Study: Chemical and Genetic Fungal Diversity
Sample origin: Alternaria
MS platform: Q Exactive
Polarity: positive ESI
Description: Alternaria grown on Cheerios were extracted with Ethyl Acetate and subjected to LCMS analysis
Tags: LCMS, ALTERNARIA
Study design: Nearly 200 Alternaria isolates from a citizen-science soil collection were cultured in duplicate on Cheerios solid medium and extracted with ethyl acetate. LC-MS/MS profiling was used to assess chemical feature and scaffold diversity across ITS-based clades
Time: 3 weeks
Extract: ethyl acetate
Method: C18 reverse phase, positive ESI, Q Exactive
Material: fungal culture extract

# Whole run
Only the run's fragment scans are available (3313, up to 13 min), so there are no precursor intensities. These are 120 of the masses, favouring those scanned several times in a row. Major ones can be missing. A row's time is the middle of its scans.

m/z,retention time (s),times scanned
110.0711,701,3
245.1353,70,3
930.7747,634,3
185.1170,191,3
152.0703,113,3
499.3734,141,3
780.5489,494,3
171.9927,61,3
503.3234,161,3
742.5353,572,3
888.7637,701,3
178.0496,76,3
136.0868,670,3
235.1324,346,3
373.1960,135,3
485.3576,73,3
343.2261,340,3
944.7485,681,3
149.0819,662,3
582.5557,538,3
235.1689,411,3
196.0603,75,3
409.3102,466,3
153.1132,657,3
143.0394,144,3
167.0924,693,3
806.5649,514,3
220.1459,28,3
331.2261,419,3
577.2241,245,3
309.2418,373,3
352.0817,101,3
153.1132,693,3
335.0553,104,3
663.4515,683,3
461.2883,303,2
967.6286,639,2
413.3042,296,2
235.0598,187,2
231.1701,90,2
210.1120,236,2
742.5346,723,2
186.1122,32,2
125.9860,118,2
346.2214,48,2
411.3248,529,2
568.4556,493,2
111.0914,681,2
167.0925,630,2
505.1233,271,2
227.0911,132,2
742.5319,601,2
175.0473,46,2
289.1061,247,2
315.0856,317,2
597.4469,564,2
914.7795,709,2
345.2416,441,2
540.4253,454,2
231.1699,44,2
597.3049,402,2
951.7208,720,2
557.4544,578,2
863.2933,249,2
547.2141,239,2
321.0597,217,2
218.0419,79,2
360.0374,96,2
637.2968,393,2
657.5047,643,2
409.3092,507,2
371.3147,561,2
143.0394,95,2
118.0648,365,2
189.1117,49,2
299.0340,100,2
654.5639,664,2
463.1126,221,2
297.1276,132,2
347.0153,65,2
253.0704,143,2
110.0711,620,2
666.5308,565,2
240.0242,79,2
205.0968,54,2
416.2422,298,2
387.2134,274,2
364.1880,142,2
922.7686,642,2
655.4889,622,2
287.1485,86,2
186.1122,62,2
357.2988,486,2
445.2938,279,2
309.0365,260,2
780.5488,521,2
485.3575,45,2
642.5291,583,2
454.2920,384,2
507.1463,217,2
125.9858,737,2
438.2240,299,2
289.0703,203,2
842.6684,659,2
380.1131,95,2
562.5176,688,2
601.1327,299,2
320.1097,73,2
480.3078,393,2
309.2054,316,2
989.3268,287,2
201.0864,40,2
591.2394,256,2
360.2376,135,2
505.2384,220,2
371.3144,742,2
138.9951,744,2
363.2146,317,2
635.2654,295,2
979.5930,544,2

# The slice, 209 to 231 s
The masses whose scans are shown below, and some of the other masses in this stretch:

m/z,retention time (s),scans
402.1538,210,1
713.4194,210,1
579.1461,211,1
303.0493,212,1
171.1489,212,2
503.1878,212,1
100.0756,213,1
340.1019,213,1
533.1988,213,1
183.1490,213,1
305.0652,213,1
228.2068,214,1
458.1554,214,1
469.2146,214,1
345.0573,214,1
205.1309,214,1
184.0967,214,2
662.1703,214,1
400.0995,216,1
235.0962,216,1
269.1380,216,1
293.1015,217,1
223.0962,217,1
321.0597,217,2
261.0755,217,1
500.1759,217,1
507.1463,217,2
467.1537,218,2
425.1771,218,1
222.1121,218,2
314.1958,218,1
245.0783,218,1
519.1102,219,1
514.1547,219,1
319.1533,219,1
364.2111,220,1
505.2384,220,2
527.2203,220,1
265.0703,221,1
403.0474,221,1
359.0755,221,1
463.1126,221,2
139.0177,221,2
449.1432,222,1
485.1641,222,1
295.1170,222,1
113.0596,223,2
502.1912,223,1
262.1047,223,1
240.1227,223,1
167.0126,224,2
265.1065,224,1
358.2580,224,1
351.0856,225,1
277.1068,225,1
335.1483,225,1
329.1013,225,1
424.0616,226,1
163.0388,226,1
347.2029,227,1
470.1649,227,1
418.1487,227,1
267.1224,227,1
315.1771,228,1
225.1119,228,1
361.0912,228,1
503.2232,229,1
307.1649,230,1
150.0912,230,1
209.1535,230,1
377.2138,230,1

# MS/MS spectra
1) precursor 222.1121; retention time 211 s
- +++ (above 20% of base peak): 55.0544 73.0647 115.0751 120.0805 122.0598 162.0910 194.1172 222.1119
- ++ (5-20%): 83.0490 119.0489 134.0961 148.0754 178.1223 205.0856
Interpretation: Ion formula C12H16NO3+; adduct and structure open. (p = 0.99).
Peak assignments:
55.0544 C4H7+
73.0647 C4H9O+
83.0490 C5H7O+
115.0751 C6H11O2+
119.0489 C8H7O+
120.0805 C8H10N+
122.0598 C7H8NO+
134.0961 C9H12N+ (C3H4O3 lost)
148.0754 C9H10NO+ (C3H6O2 lost)
162.0910 C10H12NO+ (C2H4O2 lost)
178.1223 C11H16NO+ (CO2 lost)
194.1172 C11H16NO2+ (CO lost)
205.0856 C12H13O3+ (NH3 lost)
222.1119 precursor

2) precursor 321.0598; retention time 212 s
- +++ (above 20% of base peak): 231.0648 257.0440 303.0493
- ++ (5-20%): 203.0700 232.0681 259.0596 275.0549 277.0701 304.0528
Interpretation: Likely formula C15H12O8 ([M+H]+, ion C15H13O8+). (p = 0.99). Class: Benzene and substituted derivatives.
Peak assignments:
203.0700 C12H11O3+
231.0648 C13H11O4+ (C2H2O4 lost)
257.0440 C14H9O5+ (CH2O2 + H2O lost)
259.0596 C14H11O5+ (CH2O3 lost)
275.0549 C14H11O6+ (CH2O2 lost)
277.0701 C14H13O6+ (CO2 lost)
303.0493 C15H11O7+ (H2O lost)

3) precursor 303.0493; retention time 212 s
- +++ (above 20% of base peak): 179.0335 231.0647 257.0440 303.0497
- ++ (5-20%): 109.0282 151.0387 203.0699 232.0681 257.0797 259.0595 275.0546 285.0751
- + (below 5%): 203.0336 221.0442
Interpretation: Ion formula C15H11O7+; adduct and structure open. (p = 1.00).
Peak assignments:
109.0282 C6H5O2+
151.0387 C8H7O3+
179.0335 C9H7O4+
203.0336 C11H7O4+
203.0699 C12H11O3+ (C3O4 lost)
231.0647 C13H11O4+ (C2O3 lost)
257.0440 C14H9O5+ (CH2O2 lost)
259.0595 C14H11O5+ (CO2 lost)
275.0546 C14H11O6+ (CO lost)
303.0497 precursor

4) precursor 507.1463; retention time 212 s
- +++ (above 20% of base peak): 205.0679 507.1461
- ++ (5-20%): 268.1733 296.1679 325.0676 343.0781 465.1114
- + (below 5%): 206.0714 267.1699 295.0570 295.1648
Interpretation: Likely formula C22H28O12 ([M+Na]+, ion C22H28NaO12+). (p = 0.73).
Peak assignments:
205.0679 C6H14NaO6+
295.0570 C15H12NaO5+
325.0676 C16H14NaO6+
343.0781 C16H16NaO7+
507.1461 precursor

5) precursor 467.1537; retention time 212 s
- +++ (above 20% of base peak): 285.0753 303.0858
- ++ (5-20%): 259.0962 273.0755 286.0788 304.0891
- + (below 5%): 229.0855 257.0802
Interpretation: Likely formula C22H26O11 ([M+H]+, ion C22H27O11+). (p = 0.86). Class: Benzene and substituted derivatives.
Peak assignments:
229.0855 C14H13O3+
259.0962 C15H15O4+
273.0755 C15H13O5+
285.0753 C16H13O5+
303.0858 C16H15O6+

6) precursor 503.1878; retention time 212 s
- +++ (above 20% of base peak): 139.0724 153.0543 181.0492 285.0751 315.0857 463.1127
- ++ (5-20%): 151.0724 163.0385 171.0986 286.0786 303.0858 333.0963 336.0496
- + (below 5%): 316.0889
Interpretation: Small ions: 153.0543 C8H9O3+.

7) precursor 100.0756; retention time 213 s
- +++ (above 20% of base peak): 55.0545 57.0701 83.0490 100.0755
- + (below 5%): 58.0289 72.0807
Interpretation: Ion formula C5H10NO+; adduct and structure open. (p = 1.00).
Peak assignments:
55.0545 C4H7+ (CH3NO lost)
57.0701 C4H9+ (HNCO lost)
72.0807 C4H10N+ (CO lost)
83.0490 C5H7O+ (NH3 lost)
100.0755 precursor

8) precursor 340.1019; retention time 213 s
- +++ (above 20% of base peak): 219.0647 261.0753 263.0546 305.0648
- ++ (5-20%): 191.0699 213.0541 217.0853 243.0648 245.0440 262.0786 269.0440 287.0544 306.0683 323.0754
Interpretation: Likely formula C15H14O8 ([M+NH4]+, ion C15H18NO8+). (p = 0.99).
Chance of each structure for C15H14O8 [M+NH4]+:
COc1cc(O)c(C(=O)O)c(C2=CC(=O)OC2(C)CC(=O)O)c1, p=0.30
COc1cc(O)c2c(c1)C1(CC(=O)O)OC(=O)CC1(C)OC2=O, p=0.16
COc1cc(O)c2c(c1)C(=CC(=O)O)C(C)(CC(=O)O)OC2=O, p=0.14
COc1cc(O)c2c(c1)C1(CC(=O)OC1(C)CC(=O)O)OC2=O, p=0.06
something else, p=0.34
Peak assignments:
191.0699 C11H11O3+
213.0541 C13H9O3+
217.0853 C13H13O3+
219.0647 C12H11O4+
243.0648 C14H11O4+
245.0440 C13H9O5+
261.0753 C14H13O5+ (CH5NO3 lost)
263.0546 C13H11O6+ (C2H7NO2 lost)
269.0440 C15H9O5+
287.0544 C15H11O6+ (2 H2O + NH3 lost)
305.0648 C15H13O7+ (H2O + NH3 lost)
323.0754 C15H15O8+ (NH3 lost)

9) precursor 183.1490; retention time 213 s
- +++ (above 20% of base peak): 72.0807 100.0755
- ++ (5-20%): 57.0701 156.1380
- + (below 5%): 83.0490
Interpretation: Ion formula C10H19N2O+; adduct and structure open. (p = 1.00).
Peak assignments:
57.0701 C4H9+
72.0807 C4H10N+
83.0490 C5H7O+
100.0755 C5H10NO+ (C5H9N lost)
156.1380 C9H18NO+ (HCN lost)

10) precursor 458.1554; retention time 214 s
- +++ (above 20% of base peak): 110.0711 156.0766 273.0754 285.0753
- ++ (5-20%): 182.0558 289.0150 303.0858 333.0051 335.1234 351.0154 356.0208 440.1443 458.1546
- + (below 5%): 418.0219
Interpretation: Best ion formula, uncertain: C22H24N3O8+. (p = 0.86). Class: Carboxylic acids and derivatives.
Peak assignments:
110.0711 C5H8N3+
156.0766 C6H10N3O2+
182.0558 C7H8N3O3+
273.0754 C15H13O5+
285.0753 C16H13O5+
303.0858 C16H15O6+
335.1234 C16H19N2O6+
440.1443 C22H22N3O7+ (H2O lost)
458.1546 precursor

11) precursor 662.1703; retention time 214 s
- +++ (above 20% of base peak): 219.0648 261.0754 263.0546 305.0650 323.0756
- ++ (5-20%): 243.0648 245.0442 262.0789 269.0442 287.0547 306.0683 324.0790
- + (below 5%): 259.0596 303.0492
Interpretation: Comes out with scan 8, and together they fit one molecule, C15H14O8, as [M+NH4]+ there and [2M+NH4]+ here. That would make the ion C30H32NO16+.
Peak assignments:
219.0648 C12H11O4+
243.0648 C14H11O4+
245.0442 C13H9O5+
261.0754 C14H13O5+
263.0546 C13H11O6+
269.0442 C15H9O5+
287.0547 C15H11O6+
305.0650 C15H13O7+
323.0756 C15H15O8+

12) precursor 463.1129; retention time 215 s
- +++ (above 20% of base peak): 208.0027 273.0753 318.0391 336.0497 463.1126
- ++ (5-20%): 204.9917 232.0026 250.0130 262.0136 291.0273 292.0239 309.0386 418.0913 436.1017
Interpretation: Precursor loses HCN to 436.1017, CH3NO to 418.0913.

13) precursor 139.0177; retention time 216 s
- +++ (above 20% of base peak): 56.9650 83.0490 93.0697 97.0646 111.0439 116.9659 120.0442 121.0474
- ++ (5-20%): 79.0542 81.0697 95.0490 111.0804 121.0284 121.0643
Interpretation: Not annotated.

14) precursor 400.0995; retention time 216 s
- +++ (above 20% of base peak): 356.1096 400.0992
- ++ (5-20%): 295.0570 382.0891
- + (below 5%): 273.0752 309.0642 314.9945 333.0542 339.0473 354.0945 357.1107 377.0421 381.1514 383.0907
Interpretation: Best ion formula, uncertain: C18H19NNaO8+. (p = 0.57).
Peak assignments:
273.0752 C15H13O5+
295.0570 C15H12NaO5+
339.0473 C16H12NaO7+ (C2H7NO lost)
354.0945 C17H17NNaO6+ (CH2O2 lost)
356.1096 C17H19NNaO6+ (CO2 lost)
382.0891 C18H17NNaO7+ (H2O lost)
400.0992 precursor

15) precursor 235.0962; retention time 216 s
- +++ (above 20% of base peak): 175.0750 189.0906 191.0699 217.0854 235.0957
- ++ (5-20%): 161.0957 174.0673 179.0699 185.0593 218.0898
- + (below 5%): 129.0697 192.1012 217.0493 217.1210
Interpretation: Likely formula C13H14O4 ([M+H]+, ion C13H15O4+). (p = 0.83).
Peak assignments:
129.0697 C10H9+
161.0957 C11H13O+ (C2H2O3 lost)
175.0750 C11H11O2+ (C2H4O2 lost)
179.0699 C10H11O3+ (C3H4O lost)
185.0593 C12H9O2+
189.0906 C12H13O2+ (CH2O2 lost)
191.0699 C11H11O3+ (C2H4O lost)
217.0854 C13H13O3+ (H2O lost)
235.0957 precursor

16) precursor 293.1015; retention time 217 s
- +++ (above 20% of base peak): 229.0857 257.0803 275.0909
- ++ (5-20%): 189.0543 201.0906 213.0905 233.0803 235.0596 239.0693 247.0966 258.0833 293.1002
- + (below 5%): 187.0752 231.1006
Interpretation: Formula C15H16O6, ion [M+H]+. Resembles Altenuene (COc1cc(O)c2c(c1)C1=CC(O)C(O)CC1(C)OC2=O) but not peak for peak; possibly an isomer. Belongs to Organoheterocyclic compounds > Benzopyrans.
Peak assignments:
213.0905 C14H13O2+ (CH4O4 lost)
229.0857 C14H13O3+ (CH2O2 + H2O lost)
231.1006 C14H15O3+ (CH2O3 lost)
239.0693 C15H11O3+ (3 H2O lost)
247.0966 C14H15O4+ (CH2O2 lost)
257.0803 C15H13O4+ (2 H2O lost)
275.0909 C15H15O5+ (H2O lost)
293.1002 precursor

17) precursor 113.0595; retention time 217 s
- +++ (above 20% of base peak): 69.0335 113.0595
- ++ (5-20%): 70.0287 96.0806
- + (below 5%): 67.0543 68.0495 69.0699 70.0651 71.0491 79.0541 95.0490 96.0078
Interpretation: Ion formula C6H9O2+; adduct and structure open. (p = 1.00).
Chance of each structure for C6H10O3 [M+H-H2O]+:
(Hydroxyethyl)methacrylate, C=C(C)C(=O)OCCO, p=0.39
something else, p=0.61
Peak assignments:
67.0543 C5H7+ (CH2O2 lost)
69.0335 C4H5O+ (C2H4O lost)
69.0699 C5H9+ (CO2 lost)
71.0491 C4H7O+ (C2H2O lost)
95.0490 C6H7O+ (H2O lost)
113.0595 precursor

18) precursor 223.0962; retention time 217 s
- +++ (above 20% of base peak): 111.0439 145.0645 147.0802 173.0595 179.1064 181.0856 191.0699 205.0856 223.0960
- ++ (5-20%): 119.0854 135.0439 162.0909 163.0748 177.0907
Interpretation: Ion formula C12H15O4+; adduct and structure open. (p = 1.00).
Peak assignments:
111.0439 C6H7O2+
119.0854 C9H11+
135.0439 C8H7O2+ (C4H8O2 lost)
145.0645 C10H9O+ (C2H6O3 lost)
147.0802 C10H11O+ (C2H4O3 lost)
163.0748 C10H11O2+ (C2H4O2 lost)
173.0595 C11H9O2+
177.0907 C11H13O2+ (CH2O2 lost)
179.1064 C11H15O2+ (CO2 lost)
181.0856 C10H13O3+ (C2H2O lost)
191.0699 C11H11O3+ (CH4O lost)
205.0856 C12H13O3+ (H2O lost)
223.0960 precursor

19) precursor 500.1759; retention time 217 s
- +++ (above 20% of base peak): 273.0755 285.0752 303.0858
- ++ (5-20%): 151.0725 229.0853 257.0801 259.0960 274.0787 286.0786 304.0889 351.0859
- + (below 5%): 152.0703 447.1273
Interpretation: Likely formula C22H26O12 ([M+NH4]+, ion C22H30NO12+). (p = 0.97).
Peak assignments:
229.0853 C14H13O3+
257.0801 C15H13O4+
259.0960 C15H15O4+
273.0755 C15H13O5+
303.0858 C16H15O6+
351.0859 C20H15O6+

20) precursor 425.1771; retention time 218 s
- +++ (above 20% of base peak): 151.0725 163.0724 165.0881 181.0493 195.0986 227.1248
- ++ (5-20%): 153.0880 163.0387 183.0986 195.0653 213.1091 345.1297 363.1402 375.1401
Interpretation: Best ion formula, uncertain: C19H30NaO9+. Another ion of the same compound would help confirm this. (p = 0.62).
Peak assignments:
151.0725 C7H12NaO2+
153.0880 C7H14NaO2+
163.0387 C9H7O3+
163.0724 C8H12NaO2+
165.0881 C8H14NaO2+
181.0493 C9H9O4+
183.0986 C8H16NaO3+
195.0653 C10H11O4+
195.0986 C9H16NaO3+
213.1091 C9H18NaO4+
227.1248 C10H20NaO4+
363.1402 C17H24NaO7+ (C2H6O2 lost)

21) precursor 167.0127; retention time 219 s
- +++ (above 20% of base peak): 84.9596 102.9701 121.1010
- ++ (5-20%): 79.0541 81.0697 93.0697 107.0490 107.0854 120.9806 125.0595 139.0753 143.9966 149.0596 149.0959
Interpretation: Likely inorganic or metal-containing ion. A better scan would help confirm this. (p = 0.78)

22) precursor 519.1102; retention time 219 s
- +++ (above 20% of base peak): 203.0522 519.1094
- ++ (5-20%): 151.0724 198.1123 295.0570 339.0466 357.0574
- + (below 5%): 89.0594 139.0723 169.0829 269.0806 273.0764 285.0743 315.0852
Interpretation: Likely formula C22H24O13 ([M+Na]+, ion C22H24NaO13+). (p = 0.86).
Peak assignments:
89.0594 C4H9O2+
139.0723 C6H12NaO2+
151.0724 C7H12NaO2+
169.0829 C7H14NaO3+
203.0522 C6H12NaO6+
269.0806 C16H13O4+
285.0743 C16H13O5+
295.0570 C15H12NaO5+
315.0852 C17H15O6+
339.0466 C16H12NaO7+
357.0574 C16H14NaO8+
519.1094 precursor

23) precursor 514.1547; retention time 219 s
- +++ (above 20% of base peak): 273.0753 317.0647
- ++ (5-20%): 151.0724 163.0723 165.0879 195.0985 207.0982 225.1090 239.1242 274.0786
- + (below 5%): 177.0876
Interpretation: Appears at about the same time as scan 22, and together they fit one molecule, C22H24O13, as [M+Na]+ there and [M+NH4]+ here. The ion is then C22H28NO13+.
Peak assignments:
273.0753 C15H13O5+
317.0647 C16H13O7+

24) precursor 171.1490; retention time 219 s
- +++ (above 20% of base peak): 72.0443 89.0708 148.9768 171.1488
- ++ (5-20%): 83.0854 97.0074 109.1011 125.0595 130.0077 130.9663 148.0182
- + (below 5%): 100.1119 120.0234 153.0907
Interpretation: [M+H]+ of C9H18N2O; a weak lead is 3-Cyclohexyl-1,1-dimethylurea, CN(C)C(=O)NC1CCCCC1 or something close to it. (p = 0.56).
Chance of each structure for C9H18N2O [M+H]+:
3-Cyclohexyl-1,1-dimethylurea, CN(C)C(=O)NC1CCCCC1, p=0.48
something else, p=0.52
Peak assignments:
72.0443 C3H6NO+ (C6H13N lost)
83.0854 C6H11+ (C3H8N2O lost)
89.0708 C3H9N2O+ (C6H10 lost)
100.1119 C6H14N+ (C3H5NO lost)
109.1011 C8H13+ (CH6N2O lost)
171.1488 precursor

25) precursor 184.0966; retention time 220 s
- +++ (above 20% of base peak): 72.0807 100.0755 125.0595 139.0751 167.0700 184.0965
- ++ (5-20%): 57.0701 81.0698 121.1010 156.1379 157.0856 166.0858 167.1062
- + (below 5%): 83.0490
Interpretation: Likely formula C9H13NO3 ([M+H]+, ion C9H14NO3+). (p = 0.86).
Chance of each structure for C9H13NO3 [M+H]+:
3-Aipta, CC(=O)C1=C(O)C(C(C)C)NC1=O, p=0.25
5-ethyl-3-(1-hydroxyethylidene)piperidine-2,4-dione, CCC1CNC(=O)C(=C(C)O)C1=O, p=0.09
something else, p=0.66
Peak assignments:
57.0701 C4H9+
72.0807 C4H10N+
81.0698 C6H9+
83.0490 C5H7O+
100.0755 C5H10NO+ (C4H4O2 lost)
125.0595 C7H9O2+ (C2H5NO lost)
139.0751 C8H11O2+ (CH3NO lost)
157.0856 C8H13O3+ (HCN lost)
166.0858 C9H12NO2+ (H2O lost)
167.0700 C9H11O3+ (NH3 lost)
184.0965 precursor

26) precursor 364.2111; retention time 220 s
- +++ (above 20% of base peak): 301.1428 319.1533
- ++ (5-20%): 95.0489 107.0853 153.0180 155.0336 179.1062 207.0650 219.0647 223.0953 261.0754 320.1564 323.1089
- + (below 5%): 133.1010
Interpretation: Ion formula C20H30NO5+; adduct and structure open. (p = 0.98).
Peak assignments:
95.0489 C6H7O+
107.0853 C8H11+
133.1010 C10H13+
153.0180 C7H5O4+
155.0336 C7H7O4+
179.1062 C11H15O2+
207.0650 C11H11O4+
219.0647 C12H11O4+
223.0953 C12H15O4+
301.1428 C18H21O4+
319.1533 C18H23O5+ (C2H7N lost)

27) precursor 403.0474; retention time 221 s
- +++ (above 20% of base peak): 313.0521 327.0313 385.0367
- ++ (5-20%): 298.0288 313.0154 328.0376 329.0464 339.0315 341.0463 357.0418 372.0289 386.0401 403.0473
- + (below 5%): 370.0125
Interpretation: Tentative formulas, best first: C22H12ClN2O4+, score 0.70. If right, neutral C22H11ClN2O4, [M+H]+. If C22H12ClN2O4+: assigned ions: 357.0418 C21H10ClN2O2+, 341.0463 C21H10ClN2O+, 329.0464 C20H10ClN2O+, 313.0521 C20H10ClN2+. Precursor loses H2O to 385.0367, CH2O2 to 357.0418.

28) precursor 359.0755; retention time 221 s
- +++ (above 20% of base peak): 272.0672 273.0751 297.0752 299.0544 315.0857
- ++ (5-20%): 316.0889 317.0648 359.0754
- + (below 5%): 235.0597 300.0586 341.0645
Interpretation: Likely formula C18H14O8 ([M+H]+, ion C18H15O8+). (p = 0.99).
Peak assignments:
235.0597 C12H11O5+
272.0672 C15H12O5+•
273.0751 C15H13O5+ (C3H2O3 lost)
297.0752 C17H13O5+ (CH2O3 lost)
299.0544 C16H11O6+ (C2H4O2 lost)
315.0857 C17H15O6+ (CO2 lost)
317.0648 C16H13O7+ (C2H2O lost)
341.0645 C18H13O7+ (H2O lost)
359.0754 precursor

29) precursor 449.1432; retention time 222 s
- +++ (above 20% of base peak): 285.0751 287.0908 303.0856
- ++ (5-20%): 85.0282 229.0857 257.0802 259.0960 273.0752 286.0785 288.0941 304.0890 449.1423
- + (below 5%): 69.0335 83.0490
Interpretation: Elutes with scan 5, and the two masses fit one molecule, C22H26O11, as [M+H]+ there and [M+H-H2O]+ here. The ion is then C22H25O10+.
Peak assignments:
69.0335 C4H5O+
85.0282 C4H5O2+
229.0857 C14H13O3+
257.0802 C15H13O4+
259.0960 C15H15O4+
273.0752 C15H13O5+
285.0751 C16H13O5+
287.0908 C16H15O5+
303.0856 C16H15O6+
449.1423 precursor

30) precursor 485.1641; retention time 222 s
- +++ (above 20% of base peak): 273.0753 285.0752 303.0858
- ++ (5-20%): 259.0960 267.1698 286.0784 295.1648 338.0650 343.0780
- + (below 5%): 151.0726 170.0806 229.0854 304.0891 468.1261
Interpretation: Comes out with scan 4, and together they fit one molecule, C22H28O12, as [M+Na]+ there and [M+H]+ here. So this ion is probably C22H29O12+.

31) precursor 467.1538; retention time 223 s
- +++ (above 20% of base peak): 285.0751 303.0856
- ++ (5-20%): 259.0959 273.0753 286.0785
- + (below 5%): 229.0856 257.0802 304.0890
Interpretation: Likely formula C22H26O11 ([M+H]+, ion C22H27O11+). (p = 0.86). Class: Benzene and substituted derivatives.
Peak assignments:
259.0959 C15H15O4+
273.0753 C15H13O5+
285.0751 C16H13O5+
303.0856 C16H15O6+

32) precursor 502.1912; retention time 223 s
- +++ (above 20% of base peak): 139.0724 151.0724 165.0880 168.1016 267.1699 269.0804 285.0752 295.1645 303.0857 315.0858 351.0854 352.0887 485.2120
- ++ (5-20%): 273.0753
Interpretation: Best ion formula, uncertain: C22H32NO12+. Another ion of the same compound would help confirm this. Much of the strong signal is not assigned to this ion.

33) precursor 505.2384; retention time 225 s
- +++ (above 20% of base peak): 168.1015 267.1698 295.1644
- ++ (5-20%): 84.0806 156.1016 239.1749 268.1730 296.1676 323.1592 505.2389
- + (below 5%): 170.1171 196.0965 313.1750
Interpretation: Tentative formulas, best first: C23H41N2O6S2+, score 0.67. If right, neutral C23H40N2O6S2, [M+H]+. If C23H41N2O6S2+: peaks explained: 323.1592 C16H23N2O5+, 295.1644 C15H23N2O4+, 267.1698 C14H23N2O3+, 239.1749 C13H23N2O2+, 196.0965 C10H14NO3+, 170.1171 C9H16NO2+, 168.1015 C9H14NO2+, 156.1016 C8H14NO2+, 84.0806 C5H10N+.

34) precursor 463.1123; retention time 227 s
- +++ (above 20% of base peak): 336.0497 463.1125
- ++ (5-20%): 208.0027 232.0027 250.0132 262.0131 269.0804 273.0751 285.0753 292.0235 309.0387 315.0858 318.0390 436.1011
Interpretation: Precursor loses HCN to 436.1011.

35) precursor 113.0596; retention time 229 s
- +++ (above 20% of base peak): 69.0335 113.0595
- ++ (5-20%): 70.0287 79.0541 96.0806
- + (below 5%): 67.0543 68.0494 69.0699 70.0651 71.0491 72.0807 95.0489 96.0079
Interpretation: Ion formula C6H9O2+; adduct and structure open. (p = 1.00).
Chance of each structure for C6H10O3 [M+H-H2O]+:
(Hydroxyethyl)methacrylate, C=C(C)C(=O)OCCO, p=0.39
something else, p=0.61
Peak assignments:
67.0543 C5H7+ (CH2O2 lost)
69.0335 C4H5O+ (C2H4O lost)
69.0699 C5H9+ (CO2 lost)
71.0491 C4H7O+ (C2H2O lost)
95.0489 C6H7O+ (H2O lost)
113.0595 precursor

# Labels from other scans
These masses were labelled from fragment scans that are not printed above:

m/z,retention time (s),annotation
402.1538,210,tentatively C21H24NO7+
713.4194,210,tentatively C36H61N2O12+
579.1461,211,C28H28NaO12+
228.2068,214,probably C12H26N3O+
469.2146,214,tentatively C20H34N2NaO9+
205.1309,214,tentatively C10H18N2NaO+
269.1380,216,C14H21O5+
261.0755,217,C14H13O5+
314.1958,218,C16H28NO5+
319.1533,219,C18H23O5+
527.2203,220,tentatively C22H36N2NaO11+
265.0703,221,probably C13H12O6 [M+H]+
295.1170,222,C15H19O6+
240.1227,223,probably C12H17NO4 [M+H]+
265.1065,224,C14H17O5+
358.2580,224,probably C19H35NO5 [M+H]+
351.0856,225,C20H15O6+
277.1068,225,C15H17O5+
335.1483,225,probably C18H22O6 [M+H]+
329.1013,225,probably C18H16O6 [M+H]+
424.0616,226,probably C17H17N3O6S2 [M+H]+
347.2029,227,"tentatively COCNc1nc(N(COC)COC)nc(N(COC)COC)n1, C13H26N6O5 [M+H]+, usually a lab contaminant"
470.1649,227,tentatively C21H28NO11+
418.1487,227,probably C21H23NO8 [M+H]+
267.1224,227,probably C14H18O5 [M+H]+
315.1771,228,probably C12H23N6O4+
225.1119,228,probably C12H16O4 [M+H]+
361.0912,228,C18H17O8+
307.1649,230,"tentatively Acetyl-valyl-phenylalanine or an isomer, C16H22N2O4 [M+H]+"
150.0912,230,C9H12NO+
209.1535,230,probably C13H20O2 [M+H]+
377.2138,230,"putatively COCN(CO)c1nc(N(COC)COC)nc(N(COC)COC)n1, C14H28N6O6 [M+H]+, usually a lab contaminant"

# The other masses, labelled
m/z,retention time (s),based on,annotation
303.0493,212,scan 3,C15H11O7+
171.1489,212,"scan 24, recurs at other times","tentatively 3-Cyclohexyl-1,1-dimethylurea or an isomer, C9H18N2O [M+H]+ (perhaps background, or a peak's tail)"
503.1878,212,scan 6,unassigned
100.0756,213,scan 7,C5H10NO+
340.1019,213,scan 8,probably C15H14O8 [M+NH4]+
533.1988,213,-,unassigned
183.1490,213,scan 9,C10H19N2O+
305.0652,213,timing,probably [M+H-H2O]+ of the molecule that gives 340.1019 (C15H14O8)
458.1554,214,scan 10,tentatively C22H24N3O8+
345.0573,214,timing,probably [M+Na]+ of the molecule that gives 340.1019 (C15H14O8)
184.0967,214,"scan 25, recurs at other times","probably C9H13NO3 [M+H]+ (perhaps background, or a peak's tail)"
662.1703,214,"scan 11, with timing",probably [2M+NH4]+ of the molecule that gives 340.1019 (C15H14O8)
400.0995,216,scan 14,tentatively C18H19NNaO8+
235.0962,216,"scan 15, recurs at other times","probably C13H14O4 [M+H]+ (perhaps background, or a peak's tail)"
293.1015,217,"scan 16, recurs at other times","tentatively Altenuene or an isomer, C15H16O6 [M+H]+ (perhaps background, or a peak's tail)"
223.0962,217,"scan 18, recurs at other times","C12H15O4+ (perhaps background, or a peak's tail)"
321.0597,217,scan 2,probably C15H12O8 [M+H]+
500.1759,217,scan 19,probably C22H26O12 [M+NH4]+
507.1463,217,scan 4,probably C22H28O12 [M+Na]+
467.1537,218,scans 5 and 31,probably C22H26O11 [M+H]+
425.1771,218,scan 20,tentatively C19H30NaO9+
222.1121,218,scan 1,C12H16NO3+
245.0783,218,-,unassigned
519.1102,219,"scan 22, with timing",probably [M+Na]+ of the molecule that gives 514.1547 (C22H24O13)
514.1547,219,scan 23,probably C22H24O13 [M+NH4]+
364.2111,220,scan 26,C20H30NO5+
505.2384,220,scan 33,unassigned
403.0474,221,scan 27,unassigned
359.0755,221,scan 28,probably C18H14O8 [M+H]+
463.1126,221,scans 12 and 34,unassigned
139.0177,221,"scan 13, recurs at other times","unassigned (perhaps background, or a peak's tail)"
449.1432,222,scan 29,probably C22H24O10 [M+H]+
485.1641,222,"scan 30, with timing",probably [M+H]+ of the molecule that gives 507.1463 (C22H28O12)
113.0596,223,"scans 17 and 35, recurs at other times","C6H9O2+ (perhaps background, or a peak's tail)"
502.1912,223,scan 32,tentatively C22H32NO12+ (the spectrum may be mixed)
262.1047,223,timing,probably [M+Na]+ of the molecule that gives 240.1227 (C12H17NO4)
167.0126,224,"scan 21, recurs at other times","probably an inorganic or metal-containing ion (perhaps background, or a peak's tail)"
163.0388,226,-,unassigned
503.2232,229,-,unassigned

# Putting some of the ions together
- At 213 s, 4 masses probably come from one molecule, C15H14O8: 340.1019 [M+NH4]+, 345.0573 [M+Na]+, 305.0652 [M+H-H2O]+ and 662.1703 [2M+NH4]+.
- At 217 s, 2 masses probably come from one molecule, C22H28O12: 507.1463 [M+Na]+ and 485.1641 [M+H]+.
- At 219 s, 2 masses probably come from one molecule, C22H24O13: 514.1547 [M+NH4]+ and 519.1102 [M+Na]+.
- At 223 s, 2 masses probably come from one molecule, C12H17NO4: 240.1227 [M+H]+ and 262.1047 [M+Na]+.